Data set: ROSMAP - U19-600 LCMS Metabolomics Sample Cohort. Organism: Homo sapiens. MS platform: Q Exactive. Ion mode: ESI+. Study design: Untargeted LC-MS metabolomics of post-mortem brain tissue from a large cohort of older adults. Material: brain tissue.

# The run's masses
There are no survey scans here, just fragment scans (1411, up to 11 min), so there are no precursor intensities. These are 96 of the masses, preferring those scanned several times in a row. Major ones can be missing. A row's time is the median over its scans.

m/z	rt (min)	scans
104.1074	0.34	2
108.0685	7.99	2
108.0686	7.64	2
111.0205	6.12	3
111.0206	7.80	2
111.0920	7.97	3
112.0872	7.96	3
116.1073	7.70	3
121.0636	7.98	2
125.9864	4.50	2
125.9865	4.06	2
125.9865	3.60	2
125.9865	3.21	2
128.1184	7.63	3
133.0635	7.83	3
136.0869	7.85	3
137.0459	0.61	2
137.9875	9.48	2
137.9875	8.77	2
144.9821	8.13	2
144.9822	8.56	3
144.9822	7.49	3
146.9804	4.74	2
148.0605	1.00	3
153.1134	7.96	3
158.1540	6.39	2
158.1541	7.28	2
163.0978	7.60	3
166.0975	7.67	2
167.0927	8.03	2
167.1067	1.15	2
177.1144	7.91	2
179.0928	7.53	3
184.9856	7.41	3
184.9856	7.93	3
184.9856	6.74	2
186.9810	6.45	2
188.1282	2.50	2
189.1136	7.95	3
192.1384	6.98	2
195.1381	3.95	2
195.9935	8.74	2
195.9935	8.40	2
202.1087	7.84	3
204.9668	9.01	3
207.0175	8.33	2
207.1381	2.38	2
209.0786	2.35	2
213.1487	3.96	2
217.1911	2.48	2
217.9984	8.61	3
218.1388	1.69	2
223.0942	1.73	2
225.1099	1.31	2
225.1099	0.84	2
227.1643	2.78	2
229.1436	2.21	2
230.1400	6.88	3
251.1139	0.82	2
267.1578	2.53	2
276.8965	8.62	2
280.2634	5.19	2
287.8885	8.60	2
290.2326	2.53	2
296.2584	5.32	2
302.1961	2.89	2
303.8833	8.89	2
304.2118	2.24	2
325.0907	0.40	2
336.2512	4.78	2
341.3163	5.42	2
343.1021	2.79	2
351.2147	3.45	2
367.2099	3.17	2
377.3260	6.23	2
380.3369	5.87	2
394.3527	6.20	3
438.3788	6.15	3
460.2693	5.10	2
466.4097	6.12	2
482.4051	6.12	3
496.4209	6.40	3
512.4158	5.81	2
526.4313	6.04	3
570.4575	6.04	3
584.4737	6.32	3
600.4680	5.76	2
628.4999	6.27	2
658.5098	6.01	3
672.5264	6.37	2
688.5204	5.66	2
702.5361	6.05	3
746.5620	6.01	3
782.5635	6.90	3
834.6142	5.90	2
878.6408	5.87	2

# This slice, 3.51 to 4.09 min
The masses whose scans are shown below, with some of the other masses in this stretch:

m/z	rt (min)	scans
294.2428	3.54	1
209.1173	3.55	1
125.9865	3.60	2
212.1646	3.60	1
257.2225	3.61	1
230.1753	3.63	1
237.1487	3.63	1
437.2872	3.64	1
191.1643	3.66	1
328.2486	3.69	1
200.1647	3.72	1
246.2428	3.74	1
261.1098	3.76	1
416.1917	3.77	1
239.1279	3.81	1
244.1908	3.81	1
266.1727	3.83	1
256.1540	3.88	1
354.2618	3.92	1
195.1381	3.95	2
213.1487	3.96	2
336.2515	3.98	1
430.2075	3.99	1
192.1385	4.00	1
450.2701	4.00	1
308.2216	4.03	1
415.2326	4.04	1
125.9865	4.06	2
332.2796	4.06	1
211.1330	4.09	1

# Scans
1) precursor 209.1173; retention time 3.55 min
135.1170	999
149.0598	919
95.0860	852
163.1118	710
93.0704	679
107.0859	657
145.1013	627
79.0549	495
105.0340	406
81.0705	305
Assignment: Composition C12H17O3+; not identified further. (p = 1.00).
Fragment ions:
  79.0549: C6H7+
  81.0705: C6H9+
  93.0704: C7H9+
  95.0860: C7H11+
  105.0340: C7H5O+
  107.0859: C8H11+
  135.1170: C10H15+ (loss of C2H2O3)
  145.1013: C11H13+ (loss of CH2O2 + H2O)
  149.0598: C9H9O2+ (loss of C3H8O)
  163.1118: C11H15O+ (loss of CH2O2)

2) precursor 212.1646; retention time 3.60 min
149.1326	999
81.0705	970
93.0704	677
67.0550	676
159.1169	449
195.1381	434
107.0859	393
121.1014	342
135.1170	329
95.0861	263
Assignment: Composition C12H22NO2+; not identified further. (p = 1.00).
Fragment ions:
  67.0550: C5H7+
  81.0705: C6H9+
  93.0704: C7H9+
  95.0861: C7H11+
  107.0859: C8H11+
  121.1014: C9H13+ (loss of C3H9NO2)
  135.1170: C10H15+ (loss of C2H7NO2)
  149.1326: C11H17+ (loss of CH5NO2)
  159.1169: C12H15+ (loss of 2 H2O + NH3)
  195.1381: C12H19O2+ (loss of NH3)

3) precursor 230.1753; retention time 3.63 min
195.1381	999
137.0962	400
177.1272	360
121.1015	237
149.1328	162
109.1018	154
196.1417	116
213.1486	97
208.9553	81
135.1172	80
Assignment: Ion C12H24NO3+, likely [M+NH4]+ of C12H20O3; structure open. (p = 0.94). Class: Lactones.
Fragment ions:
  109.1018: C8H13+
  121.1015: C9H13+
  135.1172: C10H15+
  137.0962: C9H13O+
  149.1328: C11H17+
  177.1272: C12H17O+ (loss of 2 H2O + NH3)
  195.1381: C12H19O2+ (loss of H2O + NH3)
  213.1486: C12H21O3+ (loss of NH3)

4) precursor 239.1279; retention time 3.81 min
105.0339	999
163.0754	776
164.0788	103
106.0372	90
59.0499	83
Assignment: Ion C13H19O4+, likely [M+H]+ of C13H18O4; structure open. (p = 0.99).
Fragment ions:
  59.0499: C3H7O+
  105.0339: C7H5O+
  163.0754: C10H11O2+ (loss of C3H8O2)

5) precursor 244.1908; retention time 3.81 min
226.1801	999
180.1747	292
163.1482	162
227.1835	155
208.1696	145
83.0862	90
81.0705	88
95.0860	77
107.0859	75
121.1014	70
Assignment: Ion C13H26NO3+, likely [M+H]+ of C13H25NO3; structure open. (p = 0.98).
Fragment ions:
  81.0705: C6H9+
  83.0862: C6H11+
  95.0860: C7H11+
  107.0859: C8H11+
  121.1014: C9H13+
  163.1482: C12H19+
  180.1747: C12H22N+ (loss of CH2O2 + H2O)
  208.1696: C13H22NO+ (loss of 2 H2O)
  226.1801: C13H24NO2+ (loss of H2O)
Ranked candidates for C13H25NO3 [M+H]+:
  13-amino-13-oxotridecanoic acid, NC(=O)CCCCCCCCCCCC(=O)O (in silico) (21%)
  other (79%)

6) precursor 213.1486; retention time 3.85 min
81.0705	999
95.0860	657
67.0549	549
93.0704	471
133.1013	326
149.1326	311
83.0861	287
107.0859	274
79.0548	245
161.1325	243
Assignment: Composition C12H21O3+; not identified further. (p = 1.00).
Fragment ions:
  67.0549: C5H7+
  79.0548: C6H7+
  81.0705: C6H9+
  83.0861: C6H11+
  93.0704: C7H9+
  95.0860: C7H11+
  107.0859: C8H11+
  133.1013: C10H13+
  149.1326: C11H17+ (loss of CH2O2 + H2O)
Ranked candidates for C12H22O4 [M+H-H2O]+:
  Dodecanedioic acid, O=C(O)CCCCCCCCCCC(=O)O (13%)
  other (87%)

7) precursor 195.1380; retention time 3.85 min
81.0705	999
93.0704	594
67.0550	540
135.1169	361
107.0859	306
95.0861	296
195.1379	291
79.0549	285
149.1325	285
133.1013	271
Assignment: Composition C12H19O2+; not identified further. (p = 1.00).
Fragment ions:
  67.0550: C5H7+
  79.0549: C6H7+
  81.0705: C6H9+
  93.0704: C7H9+
  95.0861: C7H11+
  107.0859: C8H11+ (loss of C4H8O2)
  133.1013: C10H13+ (loss of C2H6O2)
  135.1169: C10H15+ (loss of C2H4O2)
  149.1325: C11H17+ (loss of CH2O2)
  195.1379: C12H19O2+ (precursor)

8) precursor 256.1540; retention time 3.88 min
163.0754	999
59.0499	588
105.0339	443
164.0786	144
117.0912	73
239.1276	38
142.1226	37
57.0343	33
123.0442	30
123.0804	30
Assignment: Elutes with scan 4, and the two masses fit one molecule, C13H18O4, as [M+H]+ there and [M+NH4]+ here. The ion is then C13H22NO4+.
Fragment ions:
  59.0499: C3H7O+
  105.0339: C7H5O+
  117.0912: C6H13O2+
  163.0754: C10H11O2+
Ranked candidates for C13H18O4 [M+NH4]+:
  1-(2-hydroxypropoxy)propan-2-yl benzoate, CC(O)COCC(C)OC(=O)c1ccccc1 (13%)
  1-(1-hydroxypropan-2-yloxy)propan-2-yl benzoate, CC(CO)OCC(C)OC(=O)c1ccccc1 (10%)
  2-(2-hydroxypropoxy)propyl benzoate, CC(O)COC(C)COC(=O)c1ccccc1 (4%)
  2-(1-hydroxypropan-2-yloxy)propyl benzoate, CC(CO)OC(C)COC(=O)c1ccccc1 (3%)
  other (70%)

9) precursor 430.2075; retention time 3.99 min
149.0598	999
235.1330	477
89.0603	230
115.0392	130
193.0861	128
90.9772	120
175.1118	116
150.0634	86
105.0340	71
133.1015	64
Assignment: Ion C20H32NO9+, likely [M+NH4]+ of C20H28O9; structure open. (p = 0.97).
Fragment ions:
  89.0603: C4H9O2+
  105.0340: C7H5O+
  115.0392: C5H7O3+
  133.1015: C10H13+
  149.0598: C9H9O2+
  175.1118: C12H15O+
  193.0861: C11H13O3+
  235.1330: C14H19O3+
Ranked candidates for C20H28O9 [M+NH4]+:
  O=C(CCCC(=O)OCCOCCOC(=O)c1ccccc1)OCCOCCO (in silico) (12%)
  other (88%)

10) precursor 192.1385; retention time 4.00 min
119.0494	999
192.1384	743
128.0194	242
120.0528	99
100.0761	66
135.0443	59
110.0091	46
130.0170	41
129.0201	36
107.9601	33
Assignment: Composition C12H18NO+; not identified further. (p = 1.00).
Fragment ions:
  100.0761: C5H10NO+ (loss of C7H8)
  119.0494: C8H7O+ (loss of C4H11N)
  192.1384: C12H18NO+ (precursor)

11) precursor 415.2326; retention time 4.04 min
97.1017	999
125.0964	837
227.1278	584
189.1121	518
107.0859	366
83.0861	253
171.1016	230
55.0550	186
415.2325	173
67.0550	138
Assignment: Composition C21H35O8+; not identified further. (p = 0.94).
Fragment ions:
  55.0550: C4H7+
  67.0550: C5H7+
  83.0861: C6H11+
  97.1017: C7H13+
  107.0859: C8H11+
  125.0964: C8H13O+
  171.1016: C9H15O3+
  189.1121: C9H17O4+
  227.1278: C12H19O4+
  415.2325: C21H35O8+ (precursor)

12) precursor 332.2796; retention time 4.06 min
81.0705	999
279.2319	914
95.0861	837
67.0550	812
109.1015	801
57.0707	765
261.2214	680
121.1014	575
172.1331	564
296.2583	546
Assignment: Composition C18H38NO4+; not identified further. (p = 0.96).
Fragment ions:
  57.0707: C4H9+
  67.0550: C5H7+
  81.0705: C6H9+
  95.0861: C7H11+
  109.1015: C8H13+
  121.1014: C9H13+
  172.1331: C9H18NO2+
  261.2214: C18H29O+
  279.2319: C18H31O2+ (loss of 2 H2O + NH3)
  296.2583: C18H34NO2+ (loss of 2 H2O)

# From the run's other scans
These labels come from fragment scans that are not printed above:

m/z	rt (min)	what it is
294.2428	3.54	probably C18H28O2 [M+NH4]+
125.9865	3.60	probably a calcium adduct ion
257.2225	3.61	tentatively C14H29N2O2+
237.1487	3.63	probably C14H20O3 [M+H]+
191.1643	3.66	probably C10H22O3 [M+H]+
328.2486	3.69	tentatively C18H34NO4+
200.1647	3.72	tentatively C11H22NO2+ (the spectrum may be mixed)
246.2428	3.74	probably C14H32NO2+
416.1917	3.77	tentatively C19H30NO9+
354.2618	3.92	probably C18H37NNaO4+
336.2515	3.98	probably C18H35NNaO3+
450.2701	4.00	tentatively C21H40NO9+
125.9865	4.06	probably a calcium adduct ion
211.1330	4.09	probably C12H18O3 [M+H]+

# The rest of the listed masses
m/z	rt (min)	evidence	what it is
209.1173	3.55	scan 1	C12H17O3+
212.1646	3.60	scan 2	C12H22NO2+
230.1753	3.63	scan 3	probably C12H20O3 [M+NH4]+
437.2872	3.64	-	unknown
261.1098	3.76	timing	probably [M+Na]+ of the molecule that gives 239.1279 (C13H18O4)
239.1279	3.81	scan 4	probably C13H18O4 [M+H]+
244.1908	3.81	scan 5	probably C13H25NO3 [M+H]+
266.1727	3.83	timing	probably [M+Na]+ of the molecule that gives 244.1908 (C13H25NO3)
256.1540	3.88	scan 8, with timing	probably [M+NH4]+ of the molecule that gives 239.1279 (C13H18O4)
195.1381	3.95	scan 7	C12H19O2+
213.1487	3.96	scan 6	C12H21O3+
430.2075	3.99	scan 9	probably C20H28O9 [M+NH4]+
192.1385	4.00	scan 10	C12H18NO+
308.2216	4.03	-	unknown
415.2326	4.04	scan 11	C21H35O8+
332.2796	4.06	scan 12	C18H38NO4+

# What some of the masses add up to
- At 3.81 min, 3 masses probably come from one molecule, C13H18O4: 239.1279 [M+H]+, 261.1098 [M+Na]+ and 256.1540 [M+NH4]+.
- At 3.81 min, 2 masses probably come from one molecule, C13H25NO3: 244.1908 [M+H]+ and 266.1727 [M+Na]+.